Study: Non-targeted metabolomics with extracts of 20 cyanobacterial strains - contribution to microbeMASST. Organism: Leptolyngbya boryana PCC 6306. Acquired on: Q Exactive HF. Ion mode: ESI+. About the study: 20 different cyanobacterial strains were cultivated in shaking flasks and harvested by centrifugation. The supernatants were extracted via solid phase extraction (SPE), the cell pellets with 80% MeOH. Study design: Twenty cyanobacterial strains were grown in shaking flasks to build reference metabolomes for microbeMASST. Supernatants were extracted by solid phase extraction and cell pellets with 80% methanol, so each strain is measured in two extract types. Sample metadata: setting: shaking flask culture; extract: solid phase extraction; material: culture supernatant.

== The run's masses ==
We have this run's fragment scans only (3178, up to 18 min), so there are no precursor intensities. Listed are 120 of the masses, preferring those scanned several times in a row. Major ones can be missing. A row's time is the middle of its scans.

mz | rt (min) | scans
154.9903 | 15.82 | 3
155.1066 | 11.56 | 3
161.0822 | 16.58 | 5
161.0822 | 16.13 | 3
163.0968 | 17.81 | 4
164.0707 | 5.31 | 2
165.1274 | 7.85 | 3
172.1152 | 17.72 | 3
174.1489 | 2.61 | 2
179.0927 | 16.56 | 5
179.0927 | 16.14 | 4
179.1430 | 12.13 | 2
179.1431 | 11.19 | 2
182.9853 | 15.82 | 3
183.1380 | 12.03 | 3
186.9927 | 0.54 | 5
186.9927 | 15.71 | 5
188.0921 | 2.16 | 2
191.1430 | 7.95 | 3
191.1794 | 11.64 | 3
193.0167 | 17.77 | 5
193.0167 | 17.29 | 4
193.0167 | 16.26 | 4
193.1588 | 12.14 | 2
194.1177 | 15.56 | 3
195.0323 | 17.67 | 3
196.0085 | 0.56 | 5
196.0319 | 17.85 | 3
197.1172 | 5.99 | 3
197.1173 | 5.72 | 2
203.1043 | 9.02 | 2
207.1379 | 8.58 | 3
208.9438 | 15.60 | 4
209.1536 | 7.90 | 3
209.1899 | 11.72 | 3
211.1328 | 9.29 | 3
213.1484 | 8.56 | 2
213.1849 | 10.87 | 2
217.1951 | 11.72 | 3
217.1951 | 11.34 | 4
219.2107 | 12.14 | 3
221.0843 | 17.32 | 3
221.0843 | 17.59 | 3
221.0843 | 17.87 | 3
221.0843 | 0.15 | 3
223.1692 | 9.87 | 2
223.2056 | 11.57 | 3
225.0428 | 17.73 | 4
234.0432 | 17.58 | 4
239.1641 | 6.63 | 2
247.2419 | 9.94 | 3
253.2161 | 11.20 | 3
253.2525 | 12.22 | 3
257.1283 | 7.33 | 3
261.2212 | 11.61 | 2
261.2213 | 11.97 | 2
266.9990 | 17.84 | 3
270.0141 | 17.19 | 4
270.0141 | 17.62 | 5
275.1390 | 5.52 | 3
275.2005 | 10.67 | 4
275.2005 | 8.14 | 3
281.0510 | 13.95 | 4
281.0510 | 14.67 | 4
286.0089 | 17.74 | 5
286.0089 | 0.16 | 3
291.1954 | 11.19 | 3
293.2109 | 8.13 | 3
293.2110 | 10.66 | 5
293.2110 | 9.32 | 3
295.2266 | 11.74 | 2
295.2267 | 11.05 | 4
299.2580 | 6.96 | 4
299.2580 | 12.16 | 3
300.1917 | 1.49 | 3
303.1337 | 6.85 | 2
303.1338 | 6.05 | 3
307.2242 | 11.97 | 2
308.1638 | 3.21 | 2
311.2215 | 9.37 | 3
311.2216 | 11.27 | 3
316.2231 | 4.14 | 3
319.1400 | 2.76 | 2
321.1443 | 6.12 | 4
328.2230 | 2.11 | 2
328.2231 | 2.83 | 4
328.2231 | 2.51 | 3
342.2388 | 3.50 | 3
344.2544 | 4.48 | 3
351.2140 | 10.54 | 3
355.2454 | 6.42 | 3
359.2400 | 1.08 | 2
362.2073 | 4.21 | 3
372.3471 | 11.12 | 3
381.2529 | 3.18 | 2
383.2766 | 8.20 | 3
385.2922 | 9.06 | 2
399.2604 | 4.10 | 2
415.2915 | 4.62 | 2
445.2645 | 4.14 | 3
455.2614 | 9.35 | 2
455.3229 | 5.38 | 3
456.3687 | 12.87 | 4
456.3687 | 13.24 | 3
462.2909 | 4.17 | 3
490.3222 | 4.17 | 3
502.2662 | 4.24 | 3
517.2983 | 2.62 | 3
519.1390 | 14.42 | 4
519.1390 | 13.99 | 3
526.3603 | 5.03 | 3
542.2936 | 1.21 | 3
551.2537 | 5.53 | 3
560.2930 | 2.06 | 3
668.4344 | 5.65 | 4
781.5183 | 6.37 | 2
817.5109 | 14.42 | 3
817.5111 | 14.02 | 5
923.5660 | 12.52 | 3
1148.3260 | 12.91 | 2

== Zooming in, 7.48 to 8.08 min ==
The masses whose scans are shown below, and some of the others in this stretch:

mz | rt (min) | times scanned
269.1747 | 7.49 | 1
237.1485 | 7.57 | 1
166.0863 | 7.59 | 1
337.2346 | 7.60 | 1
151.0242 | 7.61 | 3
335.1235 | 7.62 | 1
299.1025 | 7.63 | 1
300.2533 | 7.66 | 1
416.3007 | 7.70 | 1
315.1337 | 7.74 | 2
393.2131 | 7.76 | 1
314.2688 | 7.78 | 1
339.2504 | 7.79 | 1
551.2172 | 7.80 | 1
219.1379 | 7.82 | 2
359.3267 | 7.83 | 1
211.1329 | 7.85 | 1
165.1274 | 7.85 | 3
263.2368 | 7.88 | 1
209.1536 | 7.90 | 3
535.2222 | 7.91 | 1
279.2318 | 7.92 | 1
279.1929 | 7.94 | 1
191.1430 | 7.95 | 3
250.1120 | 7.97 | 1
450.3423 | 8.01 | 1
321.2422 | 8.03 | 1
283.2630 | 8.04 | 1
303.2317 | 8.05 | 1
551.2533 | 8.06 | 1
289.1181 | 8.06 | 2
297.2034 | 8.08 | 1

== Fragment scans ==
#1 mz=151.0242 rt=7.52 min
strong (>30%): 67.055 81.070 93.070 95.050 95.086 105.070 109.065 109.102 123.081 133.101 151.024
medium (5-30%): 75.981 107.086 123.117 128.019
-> Unknown.

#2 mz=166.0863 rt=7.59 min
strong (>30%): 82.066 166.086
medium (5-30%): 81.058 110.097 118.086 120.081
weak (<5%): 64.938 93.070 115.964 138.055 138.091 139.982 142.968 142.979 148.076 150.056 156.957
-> Ion formula C9H12NO2+; adduct and structure open. (p = 1.00).
Peak formulas, by exact mass: 82.066 = C5H8N+ (C4H4O2 lost); 110.097 = C7H12N+ (C2O2 lost); 120.081 = C8H10N+ (CH2O2 lost); 138.055 = C7H8NO2+ (C2H4 lost); 138.091 = C8H12NO+ (CO lost); 148.076 = C9H10NO+ (H2O lost); 150.056 = C8H8NO2+ (CH4 lost); 166.086 = C9H12NO2+ (precursor)

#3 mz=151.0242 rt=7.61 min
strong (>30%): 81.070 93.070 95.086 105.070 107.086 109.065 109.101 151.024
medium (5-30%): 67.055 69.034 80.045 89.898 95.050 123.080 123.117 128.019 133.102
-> No annotation.

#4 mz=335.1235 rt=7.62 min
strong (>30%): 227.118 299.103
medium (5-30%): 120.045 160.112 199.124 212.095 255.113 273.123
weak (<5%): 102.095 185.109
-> Mass differences fit 2 H2O to 299.103. By mass alone: 160.112 C11H14N+.

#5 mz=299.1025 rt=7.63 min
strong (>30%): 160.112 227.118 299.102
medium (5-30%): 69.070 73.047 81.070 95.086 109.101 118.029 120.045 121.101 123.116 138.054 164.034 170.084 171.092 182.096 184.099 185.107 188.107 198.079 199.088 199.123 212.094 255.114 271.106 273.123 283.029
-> Ion formula probably C16H15N2O4+. (p = 0.56).
Peak formulas, by exact mass: 69.070 = C5H9+; 81.070 = C6H9+; 118.029 = C7H4NO+; 120.045 = C7H6NO+; 164.034 = C8H6NO3+; 171.092 = C11H11N2+; 185.107 = C12H13N2+; 199.123 = C13H15N2+ (C3O4 lost); 227.118 = C14H15N2O+ (C2O3 lost); 255.114 = C15H15N2O2+ (CO2 lost); 299.102 = C16H15N2O4+ (precursor)

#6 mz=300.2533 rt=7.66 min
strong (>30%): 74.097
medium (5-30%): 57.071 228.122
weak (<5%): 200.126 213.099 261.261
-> Ion formula C17H34NO3+; adduct and structure open. (p = 0.96).
Peak formulas, by exact mass: 57.071 = C4H9+; 74.097 = C4H12N+

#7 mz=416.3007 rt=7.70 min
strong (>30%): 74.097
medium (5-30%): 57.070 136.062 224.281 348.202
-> Candidate ion formulas, none certain: C22H42NO6+, score 0.43. By mass alone: 136.062 C5H6N5+, 74.097 C4H12N+, 57.070 C4H9+.

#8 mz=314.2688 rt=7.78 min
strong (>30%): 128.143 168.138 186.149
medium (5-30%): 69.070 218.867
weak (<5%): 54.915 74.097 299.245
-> Ion formula C18H36NO3+; adduct and structure open. (p = 0.99).
Peak formulas, by exact mass: 69.070 = C5H9+; 74.097 = C4H12N+; 128.143 = C8H18N+; 168.138 = C10H18NO+; 186.149 = C10H20NO2+

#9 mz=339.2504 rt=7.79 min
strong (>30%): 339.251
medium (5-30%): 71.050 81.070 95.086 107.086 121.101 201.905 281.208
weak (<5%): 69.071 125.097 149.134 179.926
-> Ion formula probably C18H36NaO4+. (p = 0.51).
Candidates for C18H36O4 [M+Na]+, with the chance of each: 49% 9,10-Dihydroxystearic acid, CCCCCCCCC(O)C(O)CCCCCCCC(=O)O; 51% something else
Peak formulas, by exact mass: 69.071 = C5H9+; 71.050 = C4H7O+; 81.070 = C6H9+; 95.086 = C7H11+; 107.086 = C8H11+; 121.101 = C9H13+; 125.097 = C8H13O+; 339.251 = C18H36NaO4+ (precursor)

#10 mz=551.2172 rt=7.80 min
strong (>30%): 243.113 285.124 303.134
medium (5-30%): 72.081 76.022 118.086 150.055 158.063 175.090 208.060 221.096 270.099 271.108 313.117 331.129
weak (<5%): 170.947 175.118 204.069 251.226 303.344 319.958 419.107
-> Candidate ion formulas, none certain: C25H35N4O8S+, score 0.14. By mass alone: 150.055 C8H8NO2+, 118.086 C5H12NO2+, 72.081 C4H10N+.

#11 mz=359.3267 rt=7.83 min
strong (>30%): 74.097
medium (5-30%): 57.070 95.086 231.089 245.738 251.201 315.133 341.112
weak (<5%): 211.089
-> Candidate ion formulas, none certain: C20H43N2O3+, score 0.56. If right, neutral C20H42N2O3, [M+H]+. If C20H43N2O3+: fragments: 95.086 C7H11+, 74.097 C4H12N+, 57.070 C4H9+.

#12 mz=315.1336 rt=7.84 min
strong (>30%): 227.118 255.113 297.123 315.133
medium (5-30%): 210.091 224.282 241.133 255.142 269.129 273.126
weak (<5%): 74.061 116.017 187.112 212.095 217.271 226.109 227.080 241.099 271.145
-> C17H19N2O4+; most likely C17H18N2O4 as [M+H]+. No structure assigned. (p = 0.94).
Peak formulas, by exact mass: 187.112 = C13H15O+; 210.091 = C14H12NO+; 226.109 = C11H16NO4+ (C6H3N lost); 227.118 = C14H15N2O+ (C3H4O3 lost); 255.113 = C15H15N2O2+ (C2H4O2 lost); 269.129 = C16H17N2O2+ (CH2O2 lost); 297.123 = C17H17N2O3+ (H2O lost); 315.133 = C17H19N2O4+ (precursor)

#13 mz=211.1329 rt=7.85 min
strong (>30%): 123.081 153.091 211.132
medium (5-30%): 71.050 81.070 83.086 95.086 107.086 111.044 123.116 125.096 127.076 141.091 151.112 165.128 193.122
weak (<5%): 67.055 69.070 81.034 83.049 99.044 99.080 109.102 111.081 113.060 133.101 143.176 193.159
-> Ion formula C12H19O3+; adduct and structure open. (p = 1.00).
Peak formulas, by exact mass: 69.070 = C5H9+; 71.050 = C4H7O+; 81.034 = C5H5O+; 81.070 = C6H9+; 83.086 = C6H11+; 95.086 = C7H11+; 99.044 = C5H7O2+; 107.086 = C8H11+; 109.102 = C8H13+; 111.044 = C6H7O2+; 113.060 = C6H9O2+ (C6H10O lost); 123.081 = C8H11O+ (C4H8O2 lost); 123.116 = C9H15+ (C3H4O3 lost); 125.096 = C8H13O+ (C4H6O2 lost); 127.076 = C7H11O2+ (C5H8O lost); 133.101 = C10H13+ (C2H6O3 lost); 141.091 = C8H13O2+ (C4H6O lost); 151.112 = C10H15O+ (C2H4O2 lost); 153.091 = C9H13O2+ (C3H6O lost); 165.128 = C11H17O+ (CH2O2 lost); 193.122 = C12H17O2+ (H2O lost); 211.132 = C12H19O3+ (precursor)

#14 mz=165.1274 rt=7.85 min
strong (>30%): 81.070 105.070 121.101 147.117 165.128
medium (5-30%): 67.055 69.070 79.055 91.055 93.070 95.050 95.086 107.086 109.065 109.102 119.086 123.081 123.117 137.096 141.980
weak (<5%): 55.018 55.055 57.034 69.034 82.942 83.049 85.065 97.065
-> Ion formula C11H17O+; adduct and structure open. (p = 1.00).
Peak formulas, by exact mass: 55.055 = C4H7+; 67.055 = C5H7+ (C6H10O lost); 69.070 = C5H9+ (C6H8O lost); 79.055 = C6H7+ (C5H10O lost); 81.070 = C6H9+ (C5H8O lost); 83.049 = C5H7O+ (C6H10 lost); 85.065 = C5H9O+ (C6H8 lost); 91.055 = C7H7+ (C4H10O lost); 93.070 = C7H9+ (C4H8O lost); 95.050 = C6H7O+ (C5H10 lost); 95.086 = C7H11+ (C4H6O lost); 97.065 = C6H9O+ (C5H8 lost); 105.070 = C8H9+ (C3H8O lost); 107.086 = C8H11+ (C3H6O lost); 109.065 = C7H9O+ (C4H8 lost); 109.102 = C8H13+ (C3H4O lost); 119.086 = C9H11+ (C2H6O lost); 121.101 = C9H13+ (C2H4O lost); 123.081 = C8H11O+ (C3H6 lost); 123.117 = C9H15+ (C2H2O lost); 137.096 = C9H13O+ (C2H4 lost); 147.117 = C11H15+ (H2O lost); 165.128 = C11H17O+ (precursor)

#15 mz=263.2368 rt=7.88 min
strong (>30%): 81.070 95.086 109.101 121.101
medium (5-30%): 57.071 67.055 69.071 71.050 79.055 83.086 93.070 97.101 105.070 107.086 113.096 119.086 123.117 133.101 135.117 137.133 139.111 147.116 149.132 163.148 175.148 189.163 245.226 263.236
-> Ion formula C18H31O+; adduct and structure open. (p = 1.00).
Peak formulas, by exact mass: 57.071 = C4H9+; 67.055 = C5H7+; 69.071 = C5H9+; 71.050 = C4H7O+; 79.055 = C6H7+; 81.070 = C6H9+; 83.086 = C6H11+; 93.070 = C7H9+; 95.086 = C7H11+; 97.101 = C7H13+; 105.070 = C8H9+; 107.086 = C8H11+; 109.101 = C8H13+; 113.096 = C7H13O+; 119.086 = C9H11+; 121.101 = C9H13+; 123.117 = C9H15+; 133.101 = C10H13+; 135.117 = C10H15+; 137.133 = C10H17+; 139.111 = C9H15O+; 147.116 = C11H15+; 149.132 = C11H17+; 163.148 = C12H19+; 175.148 = C13H19+ (C5H12O lost); 245.226 = C18H29+ (H2O lost); 263.236 = C18H31O+ (precursor)

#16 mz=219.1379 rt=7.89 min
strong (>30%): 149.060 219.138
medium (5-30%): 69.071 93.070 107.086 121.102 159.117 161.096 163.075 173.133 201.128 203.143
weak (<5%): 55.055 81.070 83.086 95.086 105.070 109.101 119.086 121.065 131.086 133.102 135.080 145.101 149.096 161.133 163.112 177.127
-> Ion formula C14H19O2+; adduct and structure open. (p = 1.00).
Peak formulas, by exact mass: 55.055 = C4H7+; 69.071 = C5H9+; 83.086 = C6H11+; 93.070 = C7H9+; 105.070 = C8H9+; 107.086 = C8H11+; 121.102 = C9H13+ (C5H6O2 lost); 131.086 = C10H11+ (C4H8O2 lost); 135.080 = C9H11O+ (C5H8O lost); 145.101 = C11H13+ (C3H6O2 lost); 149.060 = C9H9O2+ (C5H10 lost); 159.117 = C12H15+ (C2H4O2 lost); 161.096 = C11H13O+ (C3H6O lost); 163.075 = C10H11O2+ (C4H8 lost); 173.133 = C13H17+ (CH2O2 lost); 177.127 = C12H17O+ (C2H2O lost); 201.128 = C14H17O+ (H2O lost); 219.138 = C14H19O2+ (precursor)

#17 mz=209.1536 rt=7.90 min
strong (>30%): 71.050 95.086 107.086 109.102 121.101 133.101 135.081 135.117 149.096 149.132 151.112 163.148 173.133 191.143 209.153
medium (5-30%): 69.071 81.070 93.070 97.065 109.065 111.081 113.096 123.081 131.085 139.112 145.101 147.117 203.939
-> Ion formula C13H21O2+; adduct and structure open. (p = 1.00).
Peak formulas, by exact mass: 69.071 = C5H9+; 71.050 = C4H7O+; 81.070 = C6H9+; 93.070 = C7H9+; 95.086 = C7H11+; 97.065 = C6H9O+; 107.086 = C8H11+; 109.065 = C7H9O+; 109.102 = C8H13+; 111.081 = C7H11O+ (C6H10O lost); 113.096 = C7H13O+ (C6H8O lost); 121.101 = C9H13+ (C4H8O2 lost); 123.081 = C8H11O+ (C5H10O lost); 131.085 = C10H11+; 133.101 = C10H13+ (C3H8O2 lost); 135.081 = C9H11O+ (C4H10O lost); 135.117 = C10H15+ (C3H6O2 lost); 139.112 = C9H15O+ (C4H6O lost); 145.101 = C11H13+; 147.117 = C11H15+ (C2H6O2 lost); 149.096 = C10H13O+ (C3H8O lost); 149.132 = C11H17+ (C2H4O2 lost); 151.112 = C10H15O+ (C3H6O lost); 163.148 = C12H19+ (CH2O2 lost); 173.133 = C13H17+ (2 H2O lost); 191.143 = C13H19O+ (H2O lost); 209.153 = C13H21O2+ (precursor)

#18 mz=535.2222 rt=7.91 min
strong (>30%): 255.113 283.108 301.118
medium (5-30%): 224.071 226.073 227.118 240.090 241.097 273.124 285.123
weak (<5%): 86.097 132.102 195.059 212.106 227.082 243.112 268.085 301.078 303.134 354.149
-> Candidate ion formulas, none certain: C25H35N4O7S+, score 0.19.

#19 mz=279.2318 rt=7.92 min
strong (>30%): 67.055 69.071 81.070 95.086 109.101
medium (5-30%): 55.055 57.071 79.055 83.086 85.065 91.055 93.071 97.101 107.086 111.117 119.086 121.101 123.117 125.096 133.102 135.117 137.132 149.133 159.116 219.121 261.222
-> Ion formula C18H31O2+; adduct and structure open. (p = 1.00).
Peak formulas, by exact mass: 55.055 = C4H7+; 57.071 = C4H9+; 67.055 = C5H7+; 69.071 = C5H9+; 79.055 = C6H7+; 81.070 = C6H9+; 83.086 = C6H11+; 85.065 = C5H9O+; 91.055 = C7H7+; 93.071 = C7H9+; 95.086 = C7H11+; 97.101 = C7H13+; 107.086 = C8H11+; 109.101 = C8H13+; 111.117 = C8H15+; 119.086 = C9H11+; 121.101 = C9H13+; 123.117 = C9H15+; 125.096 = C8H13O+; 133.102 = C10H13+; 135.117 = C10H15+; 137.132 = C10H17+; 149.133 = C11H17+; 261.222 = C18H29O+ (H2O lost)

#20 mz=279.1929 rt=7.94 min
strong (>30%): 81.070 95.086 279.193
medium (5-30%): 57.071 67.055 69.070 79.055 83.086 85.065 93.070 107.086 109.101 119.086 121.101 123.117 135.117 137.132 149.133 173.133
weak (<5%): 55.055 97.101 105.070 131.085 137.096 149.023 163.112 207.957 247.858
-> Ion formula probably C15H28NaO3+. (p = 0.71).
Peak formulas, by exact mass: 55.055 = C4H7+; 57.071 = C4H9+; 67.055 = C5H7+; 69.070 = C5H9+; 79.055 = C6H7+; 81.070 = C6H9+; 83.086 = C6H11+; 85.065 = C5H9O+; 93.070 = C7H9+; 95.086 = C7H11+; 97.101 = C7H13+; 105.070 = C8H9+; 107.086 = C8H11+; 109.101 = C8H13+; 119.086 = C9H11+; 121.101 = C9H13+; 123.117 = C9H15+; 131.085 = C10H11+; 135.117 = C10H15+; 137.096 = C9H13O+; 137.132 = C10H17+; 149.133 = C11H17+; 173.133 = C13H17+; 279.193 = C15H28NaO3+ (precursor)

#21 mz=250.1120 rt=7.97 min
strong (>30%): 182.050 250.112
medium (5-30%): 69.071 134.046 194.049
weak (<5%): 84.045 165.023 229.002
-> Tentatively N-(3-methylbut-2-enyl)-2-methylsulfanyl-7H-purin-6-amine, CSc1nc(NCC=C(C)C)c2[nH]cnc2n1 (C11H15N5S, [M+H]+). (p = 0.61).
Candidates for C11H15N5S [M+H]+, with the chance of each: 61% N-(3-methylbut-2-enyl)-2-methylsulfanyl-7H-purin-6-amine, CSc1nc(NCC=C(C)C)c2[nH]cnc2n1; 39% something else
Peak formulas, by exact mass: 69.071 = C5H9+; 134.046 = C5H4N5+; 182.050 = C6H8N5S+ (C5H8 lost); 250.112 = C11H16N5S+ (precursor)

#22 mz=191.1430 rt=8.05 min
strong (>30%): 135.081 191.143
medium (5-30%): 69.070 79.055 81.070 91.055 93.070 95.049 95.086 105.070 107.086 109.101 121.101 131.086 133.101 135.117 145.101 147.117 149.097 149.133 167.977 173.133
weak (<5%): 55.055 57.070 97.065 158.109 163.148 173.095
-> Ion formula C13H19O+; adduct and structure open. (p = 1.00).
Peak formulas, by exact mass: 55.055 = C4H7+; 57.070 = C4H9+; 69.070 = C5H9+; 79.055 = C6H7+; 81.070 = C6H9+; 91.055 = C7H7+; 93.070 = C7H9+ (C6H10O lost); 95.049 = C6H7O+ (C7H12 lost); 95.086 = C7H11+ (C6H8O lost); 105.070 = C8H9+ (C5H10O lost); 107.086 = C8H11+ (C5H8O lost); 109.101 = C8H13+ (C5H6O lost); 121.101 = C9H13+ (C4H6O lost); 131.086 = C10H11+ (C3H8O lost); 133.101 = C10H13+ (C3H6O lost); 135.081 = C9H11O+ (C4H8 lost); 135.117 = C10H15+ (C3H4O lost); 145.101 = C11H13+ (C2H6O lost); 147.117 = C11H15+ (C2H4O lost); 149.097 = C10H13O+ (C3H6 lost); 149.133 = C11H17+ (C2H2O lost); 173.133 = C13H17+ (H2O lost); 191.143 = C13H19O+ (precursor)

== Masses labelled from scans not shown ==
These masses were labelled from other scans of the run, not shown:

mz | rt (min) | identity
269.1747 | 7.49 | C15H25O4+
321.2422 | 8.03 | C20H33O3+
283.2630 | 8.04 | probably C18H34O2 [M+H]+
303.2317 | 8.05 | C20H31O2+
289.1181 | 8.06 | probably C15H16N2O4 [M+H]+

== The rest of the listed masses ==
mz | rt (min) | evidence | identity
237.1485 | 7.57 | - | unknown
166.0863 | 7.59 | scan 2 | C9H12NO2+
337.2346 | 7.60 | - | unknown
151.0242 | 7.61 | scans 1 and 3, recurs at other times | unknown (perhaps background, or a peak's tail)
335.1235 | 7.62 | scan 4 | unknown
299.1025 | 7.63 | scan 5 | tentatively C16H15N2O4+
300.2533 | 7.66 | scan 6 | C17H34NO3+
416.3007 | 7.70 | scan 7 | unknown
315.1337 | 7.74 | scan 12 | probably C17H18N2O4 [M+H]+
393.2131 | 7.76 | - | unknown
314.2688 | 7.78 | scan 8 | C18H36NO3+
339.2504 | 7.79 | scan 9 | tentatively C18H36NaO4+
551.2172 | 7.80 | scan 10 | unknown
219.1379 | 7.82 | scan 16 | C14H19O2+
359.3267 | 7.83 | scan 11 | unknown
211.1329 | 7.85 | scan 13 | C12H19O3+
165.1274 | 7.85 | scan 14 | C11H17O+
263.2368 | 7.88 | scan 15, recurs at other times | C18H31O+ (perhaps background, or a peak's tail)
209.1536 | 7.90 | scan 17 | C13H21O2+
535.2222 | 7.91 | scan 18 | unknown
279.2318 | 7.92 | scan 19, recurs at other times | C18H31O2+ (perhaps background, or a peak's tail)
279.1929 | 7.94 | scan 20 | tentatively C15H28NaO3+
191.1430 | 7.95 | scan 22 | C13H19O+
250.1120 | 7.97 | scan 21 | tentatively N-(3-methylbut-2-enyl)-2-methylsulfanyl-7H-purin-6-amine, C11H15N5S [M+H]+
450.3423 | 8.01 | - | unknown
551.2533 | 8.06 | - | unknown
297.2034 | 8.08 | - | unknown